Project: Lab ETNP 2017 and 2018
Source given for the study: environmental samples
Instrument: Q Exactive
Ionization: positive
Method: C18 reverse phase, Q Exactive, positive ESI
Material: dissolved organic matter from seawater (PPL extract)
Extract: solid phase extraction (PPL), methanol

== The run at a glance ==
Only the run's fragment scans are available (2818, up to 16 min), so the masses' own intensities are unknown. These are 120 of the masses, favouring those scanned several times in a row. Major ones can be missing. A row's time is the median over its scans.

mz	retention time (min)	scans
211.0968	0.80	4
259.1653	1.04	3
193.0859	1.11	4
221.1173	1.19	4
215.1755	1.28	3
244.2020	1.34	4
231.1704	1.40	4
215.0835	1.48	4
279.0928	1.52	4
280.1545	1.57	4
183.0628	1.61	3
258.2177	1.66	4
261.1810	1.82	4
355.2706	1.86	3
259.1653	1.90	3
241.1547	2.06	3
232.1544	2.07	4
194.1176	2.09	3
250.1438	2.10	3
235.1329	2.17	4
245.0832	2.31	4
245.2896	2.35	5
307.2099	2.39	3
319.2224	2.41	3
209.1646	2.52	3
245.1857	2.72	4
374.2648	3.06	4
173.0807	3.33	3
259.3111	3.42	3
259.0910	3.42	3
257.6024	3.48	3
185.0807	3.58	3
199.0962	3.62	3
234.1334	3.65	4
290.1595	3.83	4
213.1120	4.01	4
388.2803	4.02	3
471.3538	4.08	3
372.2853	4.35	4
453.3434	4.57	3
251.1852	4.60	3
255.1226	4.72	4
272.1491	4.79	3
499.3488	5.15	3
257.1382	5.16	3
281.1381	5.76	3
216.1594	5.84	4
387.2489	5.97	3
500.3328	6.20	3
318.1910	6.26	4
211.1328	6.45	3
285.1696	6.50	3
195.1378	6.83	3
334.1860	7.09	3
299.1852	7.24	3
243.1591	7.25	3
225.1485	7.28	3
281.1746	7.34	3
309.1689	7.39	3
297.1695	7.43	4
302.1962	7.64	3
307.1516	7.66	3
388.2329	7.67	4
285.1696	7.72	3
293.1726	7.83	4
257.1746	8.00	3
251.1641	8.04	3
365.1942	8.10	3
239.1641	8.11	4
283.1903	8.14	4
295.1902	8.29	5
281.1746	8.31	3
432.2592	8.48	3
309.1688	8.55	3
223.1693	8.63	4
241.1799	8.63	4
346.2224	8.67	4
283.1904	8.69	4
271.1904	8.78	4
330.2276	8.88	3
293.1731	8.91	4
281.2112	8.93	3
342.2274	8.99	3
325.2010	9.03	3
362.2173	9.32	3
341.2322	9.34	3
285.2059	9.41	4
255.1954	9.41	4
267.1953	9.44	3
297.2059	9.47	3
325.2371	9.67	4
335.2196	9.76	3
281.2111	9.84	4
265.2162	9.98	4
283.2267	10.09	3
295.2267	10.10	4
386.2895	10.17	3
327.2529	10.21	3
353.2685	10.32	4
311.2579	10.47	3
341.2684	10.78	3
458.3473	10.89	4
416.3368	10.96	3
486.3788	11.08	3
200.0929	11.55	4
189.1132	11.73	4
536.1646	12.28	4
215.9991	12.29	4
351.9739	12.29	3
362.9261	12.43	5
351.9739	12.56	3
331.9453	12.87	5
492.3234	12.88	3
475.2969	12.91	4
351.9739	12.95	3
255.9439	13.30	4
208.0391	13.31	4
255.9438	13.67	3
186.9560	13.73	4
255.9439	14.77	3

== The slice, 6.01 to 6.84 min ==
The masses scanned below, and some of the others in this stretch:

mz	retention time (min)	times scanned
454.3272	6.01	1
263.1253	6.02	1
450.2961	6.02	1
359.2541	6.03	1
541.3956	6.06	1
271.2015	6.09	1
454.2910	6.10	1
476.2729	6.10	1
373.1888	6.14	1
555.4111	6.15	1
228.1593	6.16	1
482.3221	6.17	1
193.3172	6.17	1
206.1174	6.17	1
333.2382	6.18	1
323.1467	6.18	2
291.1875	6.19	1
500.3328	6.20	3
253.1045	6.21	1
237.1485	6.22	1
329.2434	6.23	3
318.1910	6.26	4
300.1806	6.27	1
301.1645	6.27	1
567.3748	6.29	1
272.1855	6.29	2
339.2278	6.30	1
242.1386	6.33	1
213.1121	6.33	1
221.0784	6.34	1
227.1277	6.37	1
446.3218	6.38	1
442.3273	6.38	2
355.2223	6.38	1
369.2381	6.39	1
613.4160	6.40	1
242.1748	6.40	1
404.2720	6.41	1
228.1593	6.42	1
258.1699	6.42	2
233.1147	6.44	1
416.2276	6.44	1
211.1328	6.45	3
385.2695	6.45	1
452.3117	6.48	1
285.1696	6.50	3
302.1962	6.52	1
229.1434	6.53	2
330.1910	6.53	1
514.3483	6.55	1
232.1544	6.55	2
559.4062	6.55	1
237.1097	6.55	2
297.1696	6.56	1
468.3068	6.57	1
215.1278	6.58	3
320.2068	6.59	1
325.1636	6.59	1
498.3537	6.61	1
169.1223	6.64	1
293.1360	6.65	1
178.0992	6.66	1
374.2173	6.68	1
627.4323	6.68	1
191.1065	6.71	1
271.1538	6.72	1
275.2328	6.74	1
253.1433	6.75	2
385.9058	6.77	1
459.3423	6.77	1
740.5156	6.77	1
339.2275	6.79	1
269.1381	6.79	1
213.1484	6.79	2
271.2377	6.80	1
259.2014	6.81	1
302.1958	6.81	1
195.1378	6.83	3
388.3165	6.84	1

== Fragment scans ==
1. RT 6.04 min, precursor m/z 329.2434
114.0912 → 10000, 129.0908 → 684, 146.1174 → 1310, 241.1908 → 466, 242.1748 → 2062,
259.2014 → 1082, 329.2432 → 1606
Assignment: C17H33N2O4+; most likely C17H32N2O4 as [M+H]+. No structure assigned. Class: Fatty Acyls.
Peaks: 329.2432 = precursor | 259.2014 = C13H27N2O3+ (C4H6O lost) | 242.1748 = C13H24NO3+ (C4H9NO lost) | 241.1908 = C13H25N2O2+ (C4H8O2 lost) | 146.1174 = C7H16NO2+ | 129.0908 = C7H13O2+ | 114.0912 = C6H12NO+

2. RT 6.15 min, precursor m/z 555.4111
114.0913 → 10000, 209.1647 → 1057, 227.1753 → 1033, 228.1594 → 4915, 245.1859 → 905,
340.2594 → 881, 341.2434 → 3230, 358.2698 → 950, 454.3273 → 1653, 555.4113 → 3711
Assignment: C29H55N4O6+; most likely C29H54N4O6 as [M+H]+. No structure assigned.
Structure candidates for C29H54N4O6 [M+H]+, most likely first: 0.16 CCCCC(=O)NCCCCCC(=O)NCCCCCC(=O)NCCCCCC(=O)NCCCCCC(=O)O (in silico) | 0.84 not listed
Peaks: 555.4113 = precursor | 454.3273 = C24H44N3O5+ | 358.2698 = C18H36N3O4+ | 341.2434 = C18H33N2O4+ | 340.2594 = C18H34N3O3+ | 245.1859 = C12H25N2O3+ | 228.1594 = C12H22NO3+ | 227.1753 = C12H23N2O2+ | 209.1647 = C12H21N2O+ | 114.0913 = C6H12NO+

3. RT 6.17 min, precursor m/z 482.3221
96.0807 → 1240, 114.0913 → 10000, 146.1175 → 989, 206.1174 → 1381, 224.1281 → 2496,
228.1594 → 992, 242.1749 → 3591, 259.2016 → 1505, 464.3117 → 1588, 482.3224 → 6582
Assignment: C25H44N3O6+; most likely C25H43N3O6 as [M+H]+. No structure assigned.
Peaks: 482.3224 = precursor | 464.3117 = C25H42N3O5+ (H2O lost) | 259.2016 = C13H27N2O3+ | 242.1749 = C13H24NO3+ | 228.1594 = C12H22NO3+ | 224.1281 = C12H18NO3+ | 206.1174 = C12H16NO2+ | 146.1175 = C7H16NO2+ | 114.0913 = C6H12NO+ | 96.0807 = C6H10N+

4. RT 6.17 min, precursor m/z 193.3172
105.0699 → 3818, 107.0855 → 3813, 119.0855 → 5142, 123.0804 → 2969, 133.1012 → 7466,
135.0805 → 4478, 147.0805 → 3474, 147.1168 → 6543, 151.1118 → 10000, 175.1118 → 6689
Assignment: No annotation.

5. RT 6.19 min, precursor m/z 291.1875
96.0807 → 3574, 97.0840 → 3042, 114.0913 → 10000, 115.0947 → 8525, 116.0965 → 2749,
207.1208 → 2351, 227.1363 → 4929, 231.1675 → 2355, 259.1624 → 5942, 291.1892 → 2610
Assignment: Mass differences fit CH4O to 259.1624, C2H4O2 to 231.1675. By mass alone: 96.0807 C6H10N+.

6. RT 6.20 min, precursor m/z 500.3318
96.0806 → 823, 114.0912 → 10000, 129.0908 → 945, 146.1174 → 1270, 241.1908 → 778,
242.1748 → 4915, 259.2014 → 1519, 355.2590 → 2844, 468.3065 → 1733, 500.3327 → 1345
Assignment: C25H46N3O7+; most likely C25H45N3O7 as [M+H]+. No structure assigned. Class: Fatty Acyls.
Peaks: 500.3327 = precursor | 468.3065 = C24H42N3O6+ (CH4O lost) | 355.2590 = C19H35N2O4+ | 259.2014 = C13H27N2O3+ | 242.1748 = C13H24NO3+ | 241.1908 = C13H25N2O2+ | 146.1174 = C7H16NO2+ | 129.0908 = C7H13O2+ | 114.0912 = C6H12NO+ | 96.0806 = C6H10N+

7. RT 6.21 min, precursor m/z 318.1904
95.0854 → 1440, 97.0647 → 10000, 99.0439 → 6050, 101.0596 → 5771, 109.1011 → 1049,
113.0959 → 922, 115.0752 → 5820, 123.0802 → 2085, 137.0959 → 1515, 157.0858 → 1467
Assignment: C15H28NO6+; most likely C15H24O6 as [M+NH4]+. No structure assigned.
Structure candidates for C15H24O6 [M+NH4]+, most likely first: 0.11 CC=COC1C(C2COC(C)(C)O2)OC2OC(C)(C)OC21 | 0.89 not listed
Peaks: 157.0858 = C8H13O3+ | 115.0752 = C6H11O2+ | 113.0959 = C7H13O+ | 109.1011 = C8H13+ | 101.0596 = C5H9O2+ | 99.0439 = C5H7O2+ | 97.0647 = C6H9O+ | 95.0854 = C7H11+

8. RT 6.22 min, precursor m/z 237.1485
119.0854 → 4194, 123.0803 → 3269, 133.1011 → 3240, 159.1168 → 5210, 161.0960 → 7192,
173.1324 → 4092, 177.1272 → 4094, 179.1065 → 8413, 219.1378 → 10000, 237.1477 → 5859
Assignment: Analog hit: Walleminone | C=C1CC(O)C(O)C(C)C(=O)CC2C1CC2(C)C | [M+H-H2O]+ | delta +1.9793 | +O -CH2. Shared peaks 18, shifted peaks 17. That gives C14H21O3+. The formula is firmer than the structure.
Peaks: 237.1477 = precursor | 219.1378 = C14H19O2+ (H2O lost) | 179.1065 = C11H15O2+ (C3H6O lost) | 177.1272 = C12H17O+ (C2H4O2 lost) | 173.1324 = C13H17+ (CH2O2 + H2O lost) | 161.0960 = C11H13O+ (C3H8O2 lost) | 159.1168 = C12H15+ (C2H6O3 lost) | 133.1011 = C10H13+ | 119.0854 = C9H11+

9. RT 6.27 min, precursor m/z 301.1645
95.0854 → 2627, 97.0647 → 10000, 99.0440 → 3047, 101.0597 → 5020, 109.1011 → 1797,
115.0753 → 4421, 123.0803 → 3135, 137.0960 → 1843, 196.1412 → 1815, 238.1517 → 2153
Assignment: Elutes with scan 7, and together they fit one molecule, C15H24O6, as [M+NH4]+ there and [M+H]+ here. So this ion is probably C15H25O6+.
Peaks: 115.0753 = C6H11O2+ | 109.1011 = C8H13+ | 101.0597 = C5H9O2+ | 99.0440 = C5H7O2+ | 97.0647 = C6H9O+ | 95.0854 = C7H11+

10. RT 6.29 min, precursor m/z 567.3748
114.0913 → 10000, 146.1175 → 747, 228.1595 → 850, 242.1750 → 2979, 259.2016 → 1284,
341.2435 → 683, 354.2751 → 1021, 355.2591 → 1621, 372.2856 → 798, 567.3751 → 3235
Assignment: Tentative composition C29H51N4O7+.
Peaks: 567.3751 = precursor | 372.2856 = C19H38N3O4+ | 355.2591 = C19H35N2O4+ | 354.2751 = C19H36N3O3+ | 341.2435 = C18H33N2O4+ | 259.2016 = C13H27N2O3+ | 242.1750 = C13H24NO3+ | 228.1595 = C12H22NO3+ | 146.1175 = C7H16NO2+ | 114.0913 = C6H12NO+

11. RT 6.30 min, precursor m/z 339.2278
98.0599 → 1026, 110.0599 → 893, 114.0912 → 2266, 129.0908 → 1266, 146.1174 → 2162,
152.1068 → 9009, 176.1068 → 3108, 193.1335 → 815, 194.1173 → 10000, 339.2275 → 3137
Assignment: Composition C18H31N2O4+; not identified further. Class: Fatty Acyls.
Peaks: 339.2275 = precursor | 194.1173 = C11H16NO2+ | 193.1335 = C11H17N2O+ | 176.1068 = C11H14NO+ | 152.1068 = C9H14NO+ | 146.1174 = C7H16NO2+ | 129.0908 = C7H13O2+ | 114.0912 = C6H12NO+ | 110.0599 = C6H8NO+ | 98.0599 = C5H8NO+

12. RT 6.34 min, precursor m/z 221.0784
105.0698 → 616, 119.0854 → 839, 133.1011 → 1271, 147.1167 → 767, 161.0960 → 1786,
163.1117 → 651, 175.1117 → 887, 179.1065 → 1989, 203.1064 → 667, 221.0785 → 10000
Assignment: C10H14NaO4+; most likely C10H14O4 as [M+Na]+. No structure assigned.

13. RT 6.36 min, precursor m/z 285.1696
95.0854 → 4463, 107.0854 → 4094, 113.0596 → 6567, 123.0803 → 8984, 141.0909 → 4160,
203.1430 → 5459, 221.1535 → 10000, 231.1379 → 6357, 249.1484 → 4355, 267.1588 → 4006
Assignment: Composition C15H25O5+; not identified further.
Peaks: 267.1588 = C15H23O4+ (H2O lost) | 249.1484 = C15H21O3+ (2 H2O lost) | 231.1379 = C15H19O2+ (3 H2O lost) | 221.1535 = C14H21O2+ (CH2O2 + H2O lost) | 203.1430 = C14H19O+ | 141.0909 = C8H13O2+ | 113.0596 = C6H9O2+ | 107.0854 = C8H11+ | 95.0854 = C7H11+

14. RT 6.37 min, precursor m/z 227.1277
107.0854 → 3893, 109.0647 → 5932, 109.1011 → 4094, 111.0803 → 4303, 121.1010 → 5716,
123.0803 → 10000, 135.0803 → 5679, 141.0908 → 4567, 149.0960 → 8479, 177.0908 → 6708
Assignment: C12H19O4+; most likely C12H18O4 as [M+H]+. No structure assigned.
Peaks: 177.0908 = C11H13O2+ | 149.0960 = C10H13O+ (C2H6O3 lost) | 141.0908 = C8H13O2+ (C4H6O2 lost) | 135.0803 = C9H11O+ (C3H8O3 lost) | 111.0803 = C7H11O+ | 109.1011 = C8H13+ | 109.0647 = C7H9O+ | 107.0854 = C8H11+

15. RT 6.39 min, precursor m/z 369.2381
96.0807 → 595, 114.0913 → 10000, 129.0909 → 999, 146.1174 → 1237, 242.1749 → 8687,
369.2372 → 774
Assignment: Tentative composition C19H33N2O5+.
Peaks: 369.2372 = precursor | 242.1749 = C13H24NO3+ | 146.1174 = C7H16NO2+ | 129.0909 = C7H13O2+ | 114.0913 = C6H12NO+ | 96.0807 = C6H10N+

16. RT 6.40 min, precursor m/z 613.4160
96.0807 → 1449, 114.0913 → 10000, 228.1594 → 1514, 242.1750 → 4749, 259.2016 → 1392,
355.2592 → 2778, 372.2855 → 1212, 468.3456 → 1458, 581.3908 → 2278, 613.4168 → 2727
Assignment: C31H57N4O8+; most likely C31H56N4O8 as [M+H]+. No structure assigned. Class: Fatty Acyls.
Peaks: 613.4168 = precursor | 581.3908 = C30H53N4O7+ (CH4O lost) | 372.2855 = C19H38N3O4+ | 355.2592 = C19H35N2O4+ | 259.2016 = C13H27N2O3+ | 242.1750 = C13H24NO3+ | 228.1594 = C12H22NO3+ | 114.0913 = C6H12NO+ | 96.0807 = C6H10N+

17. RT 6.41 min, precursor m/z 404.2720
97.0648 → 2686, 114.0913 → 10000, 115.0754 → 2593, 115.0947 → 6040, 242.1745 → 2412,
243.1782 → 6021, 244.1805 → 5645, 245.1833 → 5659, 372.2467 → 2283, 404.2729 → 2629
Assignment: Mass differences fit CH4O to 372.2467. By mass alone: 115.0754 C6H11O2+, 114.0913 C6H12NO+, 97.0648 C6H9O+.

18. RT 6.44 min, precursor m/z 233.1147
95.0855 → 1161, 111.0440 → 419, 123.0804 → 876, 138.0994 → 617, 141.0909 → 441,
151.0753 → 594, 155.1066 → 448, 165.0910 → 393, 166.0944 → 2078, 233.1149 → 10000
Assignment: C12H18NaO3+; most likely C12H18O3 as [M+Na]+. No structure assigned. Another ion of the same compound would help confirm this.
Peaks: 233.1149 = precursor | 165.0910 = C10H13O2+ (C2H5NaO lost) | 155.1066 = C9H15O2+ (C3H3NaO lost) | 151.0753 = C9H11O2+ (C3H7NaO lost) | 141.0909 = C8H13O2+ (C4H5NaO lost) | 111.0440 = C6H7O2+ | 95.0855 = C7H11+

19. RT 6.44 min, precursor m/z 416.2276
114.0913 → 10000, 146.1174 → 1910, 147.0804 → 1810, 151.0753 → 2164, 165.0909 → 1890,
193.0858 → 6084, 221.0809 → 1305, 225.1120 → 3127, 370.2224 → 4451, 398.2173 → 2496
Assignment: Composition C20H34NO8+; not identified further.
Peaks: 398.2173 = C20H32NO7+ (H2O lost) | 370.2224 = C19H32NO6+ (CH2O2 lost) | 225.1120 = C12H17O4+ | 221.0809 = C12H13O4+ | 193.0858 = C11H13O3+ | 165.0909 = C10H13O2+ | 151.0753 = C9H11O2+ | 147.0804 = C10H11O+ | 146.1174 = C7H16NO2+ | 114.0913 = C6H12NO+

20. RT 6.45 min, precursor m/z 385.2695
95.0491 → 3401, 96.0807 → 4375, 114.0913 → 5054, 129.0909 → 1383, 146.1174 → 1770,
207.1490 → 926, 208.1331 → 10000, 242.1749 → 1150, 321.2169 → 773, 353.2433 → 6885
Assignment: C20H37N2O5+; most likely C20H36N2O5 as [M+H]+. No structure assigned. Class: Fatty Acyls.
Peaks: 353.2433 = C19H33N2O4+ (CH4O lost) | 321.2169 = C18H29N2O3+ | 242.1749 = C13H24NO3+ | 208.1331 = C12H18NO2+ | 207.1490 = C12H19N2O+ | 146.1174 = C7H16NO2+ | 129.0909 = C7H13O2+ | 114.0913 = C6H12NO+ | 96.0807 = C6H10N+ | 95.0491 = C6H7O+

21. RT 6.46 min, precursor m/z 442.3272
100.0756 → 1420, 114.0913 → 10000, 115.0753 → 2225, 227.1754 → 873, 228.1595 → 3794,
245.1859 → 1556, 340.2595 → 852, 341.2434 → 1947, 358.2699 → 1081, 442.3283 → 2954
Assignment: C23H44N3O5+; most likely C23H43N3O5 as [M+H]+. No structure assigned.
Peaks: 442.3283 = precursor | 358.2699 = C18H36N3O4+ (C5H8O lost) | 341.2434 = C18H33N2O4+ | 340.2595 = C18H34N3O3+ | 245.1859 = C12H25N2O3+ | 228.1595 = C12H22NO3+ | 227.1754 = C12H23N2O2+ | 115.0753 = C6H11O2+ | 114.0913 = C6H12NO+ | 100.0756 = C5H10NO+

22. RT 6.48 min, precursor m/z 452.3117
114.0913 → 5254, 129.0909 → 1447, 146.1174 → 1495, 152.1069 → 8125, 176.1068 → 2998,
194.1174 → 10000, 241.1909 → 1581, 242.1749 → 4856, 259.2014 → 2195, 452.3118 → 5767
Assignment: C24H42N3O5+; most likely C24H41N3O5 as [M+H]+. No structure assigned.
Peaks: 452.3118 = precursor | 259.2014 = C13H27N2O3+ | 242.1749 = C13H24NO3+ | 241.1909 = C13H25N2O2+ | 194.1174 = C11H16NO2+ | 176.1068 = C11H14NO+ | 152.1069 = C9H14NO+ | 146.1174 = C7H16NO2+ | 129.0909 = C7H13O2+ | 114.0913 = C6H12NO+

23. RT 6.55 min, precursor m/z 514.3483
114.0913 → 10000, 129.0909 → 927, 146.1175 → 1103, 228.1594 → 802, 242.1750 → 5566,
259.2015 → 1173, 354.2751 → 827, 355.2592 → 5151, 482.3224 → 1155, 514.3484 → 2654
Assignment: [M+H]+ of C26H47N3O7, probably COC(=O)CCCCCNC(=O)CCCCCNC(=O)CCCCCNC(=O)CCCCC(=O)OC. Class: Fatty Acyls.
Structure candidates for C26H47N3O7 [M+H]+, most likely first: 0.74 COC(=O)CCCCCNC(=O)CCCCCNC(=O)CCCCCNC(=O)CCCCC(=O)OC | 0.26 not listed
Peaks: 514.3484 = precursor | 482.3224 = C25H44N3O6+ (CH4O lost) | 355.2592 = C19H35N2O4+ (*CCCCCC(=O)NCCCCCC(=O)NCCCCCC(=O)OC) | 354.2751 = C19H36N3O3+ | 259.2015 = C13H27N2O3+ (*NCCCCCC(=O)NCCCCCC(=O)OC) | 242.1750 = C13H24NO3+ (*CCCCCC(=O)NCCCCCC(=O)OC) | 228.1594 = C12H22NO3+ | 146.1175 = C7H16NO2+ (*NCCCCCC(=O)OC) | 129.0909 = C7H13O2+ (*CCCCCC(=O)OC) | 114.0913 = C6H12NO+

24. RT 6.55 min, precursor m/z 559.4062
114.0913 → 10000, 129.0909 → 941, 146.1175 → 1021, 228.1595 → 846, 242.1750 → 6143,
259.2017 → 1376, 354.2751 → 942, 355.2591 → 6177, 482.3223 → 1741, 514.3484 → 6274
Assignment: Tentative composition C28H55N4O7+. This spectrum alone may not be enough to confirm it.
Peaks: 514.3484 = C26H48N3O7+ (C2H7N lost) | 482.3223 = C25H44N3O6+ | 355.2591 = C19H35N2O4+ | 354.2751 = C19H36N3O3+ | 259.2017 = C13H27N2O3+ | 242.1750 = C13H24NO3+ | 228.1595 = C12H22NO3+ | 146.1175 = C7H16NO2+ | 129.0909 = C7H13O2+ | 114.0913 = C6H12NO+

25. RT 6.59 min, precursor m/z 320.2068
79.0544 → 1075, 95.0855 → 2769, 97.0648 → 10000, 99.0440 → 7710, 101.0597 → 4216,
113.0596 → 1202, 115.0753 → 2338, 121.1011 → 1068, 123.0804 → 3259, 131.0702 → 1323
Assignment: Composition C15H30NO6+; not identified further.
Peaks: 131.0702 = C6H11O3+ | 115.0753 = C6H11O2+ | 113.0596 = C6H9O2+ | 101.0597 = C5H9O2+ | 99.0440 = C5H7O2+ | 97.0648 = C6H9O+ | 95.0855 = C7H11+ | 79.0544 = C6H7+

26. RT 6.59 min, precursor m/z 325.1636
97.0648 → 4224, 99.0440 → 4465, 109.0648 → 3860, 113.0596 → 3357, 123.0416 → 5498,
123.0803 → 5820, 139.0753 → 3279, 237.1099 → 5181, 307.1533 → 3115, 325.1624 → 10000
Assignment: Tentative composition C15H26NaO6+.
Peaks: 325.1624 = precursor | 237.1099 = C11H18NaO4+ (C4H8O2 lost) | 139.0753 = C8H11O2+ | 123.0416 = C5H8NaO2+ | 113.0596 = C6H9O2+ | 109.0648 = C7H9O+ | 99.0440 = C5H7O2+ | 97.0648 = C6H9O+

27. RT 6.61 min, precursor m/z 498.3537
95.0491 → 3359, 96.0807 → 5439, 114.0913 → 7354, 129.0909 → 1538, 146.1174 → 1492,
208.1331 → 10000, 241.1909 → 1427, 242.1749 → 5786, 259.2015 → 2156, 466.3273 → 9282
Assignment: C26H48N3O6+; most likely C26H47N3O6 as [M+H]+. No structure assigned. Class: Fatty Acyls.
Peaks: 466.3273 = C25H44N3O5+ (CH4O lost) | 259.2015 = C13H27N2O3+ | 242.1749 = C13H24NO3+ | 241.1909 = C13H25N2O2+ | 208.1331 = C12H18NO2+ | 146.1174 = C7H16NO2+ | 129.0909 = C7H13O2+ | 114.0913 = C6H12NO+ | 96.0807 = C6H10N+ | 95.0491 = C6H7O+

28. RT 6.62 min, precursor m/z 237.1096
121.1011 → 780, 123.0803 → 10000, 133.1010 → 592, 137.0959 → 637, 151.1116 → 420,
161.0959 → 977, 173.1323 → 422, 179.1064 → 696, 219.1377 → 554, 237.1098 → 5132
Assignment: C11H18NaO4+; most likely C11H18O4 as [M+Na]+. No structure assigned. Another ion of the same compound would help confirm this.
Peaks: 237.1098 = precursor | 179.1064 = C11H15O2+ | 161.0959 = C11H13O+ | 151.1116 = C10H15O+ (CH3NaO3 lost) | 133.1010 = C10H13+

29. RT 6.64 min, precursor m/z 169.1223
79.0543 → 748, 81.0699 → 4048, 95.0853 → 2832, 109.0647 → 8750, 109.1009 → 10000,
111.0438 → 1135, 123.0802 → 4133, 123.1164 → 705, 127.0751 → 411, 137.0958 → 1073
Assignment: Composition C10H17O2+; not identified further.
Peaks: 127.0751 = C7H11O2+ (C3H6 lost) | 123.1164 = C9H15+ (CH2O2 lost) | 111.0438 = C6H7O2+ (C4H10 lost) | 109.1009 = C8H13+ (C2H4O2 lost) | 109.0647 = C7H9O+ (C3H8O lost) | 95.0853 = C7H11+ (C3H6O2 lost) | 81.0699 = C6H9+ (C4H8O2 lost) | 79.0543 = C6H7+ (C4H10O2 lost)

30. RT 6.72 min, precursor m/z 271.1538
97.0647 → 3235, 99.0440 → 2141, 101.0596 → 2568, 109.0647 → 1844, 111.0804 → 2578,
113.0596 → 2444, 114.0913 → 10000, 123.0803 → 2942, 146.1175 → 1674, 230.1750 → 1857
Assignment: Tentative composition C14H23O5+.
Peaks: 113.0596 = C6H9O2+ | 111.0804 = C7H11O+ | 109.0647 = C7H9O+ | 101.0596 = C5H9O2+ | 99.0440 = C5H7O2+ | 97.0647 = C6H9O+

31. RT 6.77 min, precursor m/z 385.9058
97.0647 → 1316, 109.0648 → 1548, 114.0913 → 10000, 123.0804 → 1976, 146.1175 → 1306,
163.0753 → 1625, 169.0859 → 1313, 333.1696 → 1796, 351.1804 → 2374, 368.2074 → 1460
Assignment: By mass alone: 169.0859 C9H13O3+, 146.1175 C7H16NO2+, 114.0913 C6H12NO+, 109.0648 C7H9O+, 97.0647 C6H9O+.

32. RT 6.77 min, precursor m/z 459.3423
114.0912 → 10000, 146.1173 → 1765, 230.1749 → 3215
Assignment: Composition C24H47N2O6+; not identified further.
Structure candidates for C12H23NO3 [2M+H]+, most likely first: 0.29 6-(hexanoylamino)hexanoic acid, CCCCCC(=O)NCCCCCC(=O)O | 0.08 methyl 6-(pentanoylamino)hexanoate, CCCCC(=O)NCCCCCC(=O)OC | 0.06 6-(4-methylpentanoylamino)hexanoic acid, CC(C)CCC(=O)NCCCCCC(=O)O | 0.05 6-(3-methylpentanoylamino)hexanoic acid, CCC(C)CC(=O)NCCCCCC(=O)O | 0.52 not listed
Peaks: 230.1749 = C12H24NO3+ | 146.1173 = C7H16NO2+ | 114.0912 = C6H12NO+

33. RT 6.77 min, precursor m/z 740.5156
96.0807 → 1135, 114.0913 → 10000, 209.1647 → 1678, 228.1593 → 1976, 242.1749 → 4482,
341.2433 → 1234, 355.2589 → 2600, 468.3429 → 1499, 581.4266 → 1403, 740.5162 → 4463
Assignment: [M+H]+ of C38H69N5O9; a weak lead is COC(=O)CCCCCNC(=O)CCCCCNC(=O)CCCCCNC(=O)CCCCCNC(=O)CCCCCNC(=O)CCCCC(=O)OC or something close to it. Class: Fatty Acyls.
Structure candidates for C38H69N5O9 [M+H]+, most likely first: 0.41 COC(=O)CCCCCNC(=O)CCCCCNC(=O)CCCCCNC(=O)CCCCCNC(=O)CCCCCNC(=O)CCCCC(=O)OC | 0.59 not listed
Peaks: 740.5162 = precursor | 581.4266 = C31H57N4O6+ | 468.3429 = C25H46N3O5+ | 355.2589 = C19H35N2O4+ | 341.2433 = C18H33N2O4+ | 242.1749 = C13H24NO3+ | 228.1593 = C12H22NO3+ | 209.1647 = C12H21N2O+ | 114.0913 = C6H12NO+ | 96.0807 = C6H10N+

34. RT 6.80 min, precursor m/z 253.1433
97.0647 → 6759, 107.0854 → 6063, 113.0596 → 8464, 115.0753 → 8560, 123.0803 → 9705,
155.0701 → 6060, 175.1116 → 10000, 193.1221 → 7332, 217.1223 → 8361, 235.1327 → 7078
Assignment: Level 3: related to the [M+H-H2O]+ ion of artemisinin, CC1CCC2C(C)C(=O)OC3OC4(C)CCC1C32OO4, with -C (-12.0000 Da). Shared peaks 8, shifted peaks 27. Ion formula C14H21O4+. The link is tentative.
Peaks: 235.1327 = C14H19O3+ (H2O lost) | 217.1223 = C14H17O2+ (2 H2O lost) | 193.1221 = C12H17O2+ (C2H4O2 lost) | 175.1116 = C12H15O+ (C2H6O3 lost) | 113.0596 = C6H9O2+ | 107.0854 = C8H11+ | 97.0647 = C6H9O+

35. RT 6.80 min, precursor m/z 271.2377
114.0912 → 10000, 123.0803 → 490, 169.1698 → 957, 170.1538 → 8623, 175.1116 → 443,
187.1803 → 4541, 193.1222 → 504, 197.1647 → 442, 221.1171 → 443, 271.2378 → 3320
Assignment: C15H31N2O2+; most likely C15H30N2O2 as [M+H]+. No structure assigned. Class: Fatty Acyls.
Structure candidates for C15H30N2O2 [M+H]+, most likely first: 0.08 CC(C)CNC(=O)CCCCCNC(=O)CC(C)C (in silico) | 0.04 CCCCNC(=O)CCCCCNC(=O)CCCC (in silico) | 0.88 not listed
Peaks: 271.2378 = precursor | 197.1647 = C11H21N2O+ (C4H10O lost) | 187.1803 = C10H23N2O+ (C5H8O lost) | 170.1538 = C10H20NO+ | 169.1698 = C10H21N2+ | 114.0912 = C6H12NO+

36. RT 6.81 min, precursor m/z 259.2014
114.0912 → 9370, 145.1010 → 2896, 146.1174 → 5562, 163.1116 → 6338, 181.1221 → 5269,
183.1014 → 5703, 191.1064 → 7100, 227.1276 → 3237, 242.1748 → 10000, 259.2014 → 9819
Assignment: Tentative composition C13H27N2O3+.
Peaks: 259.2014 = precursor | 242.1748 = C13H24NO3+ (NH3 lost) | 181.1221 = C11H17O2+ | 163.1116 = C11H15O+ | 146.1174 = C7H16NO2+ | 145.1010 = C11H13+ | 114.0912 = C6H12NO+

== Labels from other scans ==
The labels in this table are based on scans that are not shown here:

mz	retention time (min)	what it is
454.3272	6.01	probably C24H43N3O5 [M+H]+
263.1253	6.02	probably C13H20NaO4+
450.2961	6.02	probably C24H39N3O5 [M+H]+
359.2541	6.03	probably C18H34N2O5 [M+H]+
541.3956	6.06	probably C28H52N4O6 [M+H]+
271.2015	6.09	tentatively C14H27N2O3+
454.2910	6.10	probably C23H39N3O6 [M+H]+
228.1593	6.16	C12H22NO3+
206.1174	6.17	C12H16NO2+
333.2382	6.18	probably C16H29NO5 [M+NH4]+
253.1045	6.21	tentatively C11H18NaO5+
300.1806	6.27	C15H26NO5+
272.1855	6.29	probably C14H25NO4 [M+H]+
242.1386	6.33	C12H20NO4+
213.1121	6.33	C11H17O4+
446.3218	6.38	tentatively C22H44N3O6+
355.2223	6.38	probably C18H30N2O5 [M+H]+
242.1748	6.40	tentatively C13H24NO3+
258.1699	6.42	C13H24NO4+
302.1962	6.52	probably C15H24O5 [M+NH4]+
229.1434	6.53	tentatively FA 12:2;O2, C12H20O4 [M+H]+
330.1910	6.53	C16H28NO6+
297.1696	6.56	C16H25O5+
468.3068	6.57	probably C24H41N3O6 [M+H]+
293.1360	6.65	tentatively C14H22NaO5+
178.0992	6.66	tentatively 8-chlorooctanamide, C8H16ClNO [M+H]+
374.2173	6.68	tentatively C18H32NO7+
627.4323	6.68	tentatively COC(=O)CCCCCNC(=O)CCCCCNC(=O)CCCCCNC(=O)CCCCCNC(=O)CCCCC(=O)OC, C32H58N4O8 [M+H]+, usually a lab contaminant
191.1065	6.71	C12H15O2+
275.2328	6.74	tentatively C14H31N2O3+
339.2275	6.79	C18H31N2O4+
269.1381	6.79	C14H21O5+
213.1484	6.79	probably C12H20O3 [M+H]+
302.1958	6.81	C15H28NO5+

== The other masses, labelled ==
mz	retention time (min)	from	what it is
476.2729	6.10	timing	probably [M+Na]+ of the molecule that gives 454.2910 (C23H39N3O6)
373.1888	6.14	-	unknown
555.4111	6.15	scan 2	probably C29H54N4O6 [M+H]+
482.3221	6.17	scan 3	probably C25H43N3O6 [M+H]+
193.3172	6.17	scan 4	unknown
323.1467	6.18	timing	probably [M+Na]+ of the molecule that gives 318.1910 (C15H24O6)
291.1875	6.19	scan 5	unknown
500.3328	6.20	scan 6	probably C25H45N3O7 [M+H]+
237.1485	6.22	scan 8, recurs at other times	C14H21O3+ (perhaps background, or a peak's tail)
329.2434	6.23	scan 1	probably C17H32N2O4 [M+H]+
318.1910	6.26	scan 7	probably C15H24O6 [M+NH4]+
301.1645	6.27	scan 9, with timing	probably [M+H]+ of the molecule that gives 318.1910 (C15H24O6)
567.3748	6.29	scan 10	tentatively C29H51N4O7+
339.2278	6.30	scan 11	C18H31N2O4+
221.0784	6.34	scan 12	probably C10H14O4 [M+Na]+
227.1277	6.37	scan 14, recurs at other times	probably C12H18O4 [M+H]+ (perhaps background, or a peak's tail)
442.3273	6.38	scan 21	probably C23H43N3O5 [M+H]+
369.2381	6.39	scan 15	tentatively C19H33N2O5+
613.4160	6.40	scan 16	probably C31H56N4O8 [M+H]+
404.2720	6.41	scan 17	unknown
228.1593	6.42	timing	probably [M+NH4]+ of the molecule that gives 233.1147 (C12H18O3)
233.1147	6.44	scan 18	probably C12H18O3 [M+Na]+
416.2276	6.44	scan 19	C20H34NO8+
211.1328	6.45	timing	probably [M+H-H2O]+ of the molecule that gives 229.1434 (tentatively FA 12:2;O2)
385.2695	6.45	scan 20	probably C20H36N2O5 [M+H]+
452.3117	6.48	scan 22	probably C24H41N3O5 [M+H]+
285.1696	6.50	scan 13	C15H25O5+
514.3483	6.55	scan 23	likely COC(=O)CCCCCNC(=O)CCCCCNC(=O)CCCCCNC(=O)CCCCC(=O)OC, C26H47N3O7 [M+H]+, usually a lab contaminant
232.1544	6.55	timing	probably [M+NH4]+ of the molecule that gives 237.1097 (C11H18O4)
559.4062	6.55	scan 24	tentatively C28H55N4O7+
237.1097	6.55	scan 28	probably C11H18O4 [M+Na]+
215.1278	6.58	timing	probably [M+H]+ of the molecule that gives 237.1097 (C11H18O4)
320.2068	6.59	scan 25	C15H30NO6+
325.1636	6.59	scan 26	tentatively C15H26NaO6+
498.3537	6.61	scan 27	probably C26H47N3O6 [M+H]+
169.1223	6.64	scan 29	C10H17O2+
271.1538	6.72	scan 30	tentatively C14H23O5+
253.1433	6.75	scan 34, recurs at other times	C14H21O4+ (perhaps background, or a peak's tail)
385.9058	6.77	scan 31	unknown
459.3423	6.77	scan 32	C24H47N2O6+
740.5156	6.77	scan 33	tentatively COC(=O)CCCCCNC(=O)CCCCCNC(=O)CCCCCNC(=O)CCCCCNC(=O)CCCCCNC(=O)CCCCC(=O)OC or an isomer, C38H69N5O9 [M+H]+, usually a lab contaminant
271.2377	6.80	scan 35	probably C15H30N2O2 [M+H]+
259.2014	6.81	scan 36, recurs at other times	tentatively C13H27N2O3+ (perhaps background, or a peak's tail)
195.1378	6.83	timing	probably [M+H-H2O]+ of the molecule that gives 213.1484 (C12H20O3)
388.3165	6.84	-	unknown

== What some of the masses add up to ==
- At 6.10 min, 2 masses probably come from one molecule, C23H39N3O6: 454.2910 [M+H]+ and 476.2729 [M+Na]+.
- At 6.26 min, 3 masses probably come from one molecule, C15H24O6: 318.1910 [M+NH4]+, 301.1645 [M+H]+ and 323.1467 [M+Na]+.
- At 6.44 min, 2 masses probably come from one molecule, C12H18O3: 233.1147 [M+Na]+ and 228.1593 [M+NH4]+.
- At 6.53 min, 2 masses probably come from one molecule, tentatively FA 12:2;O2 (C12H20O4): 229.1434 [M+H]+ and 211.1328 [M+H-H2O]+.
- At 6.55 min, 3 masses probably come from one molecule, C11H18O4: 237.1097 [M+Na]+, 215.1278 [M+H]+ and 232.1544 [M+NH4]+.
- At 6.79 min, 2 masses probably come from one molecule, C12H20O3: 213.1484 [M+H]+ and 195.1378 [M+H-H2O]+.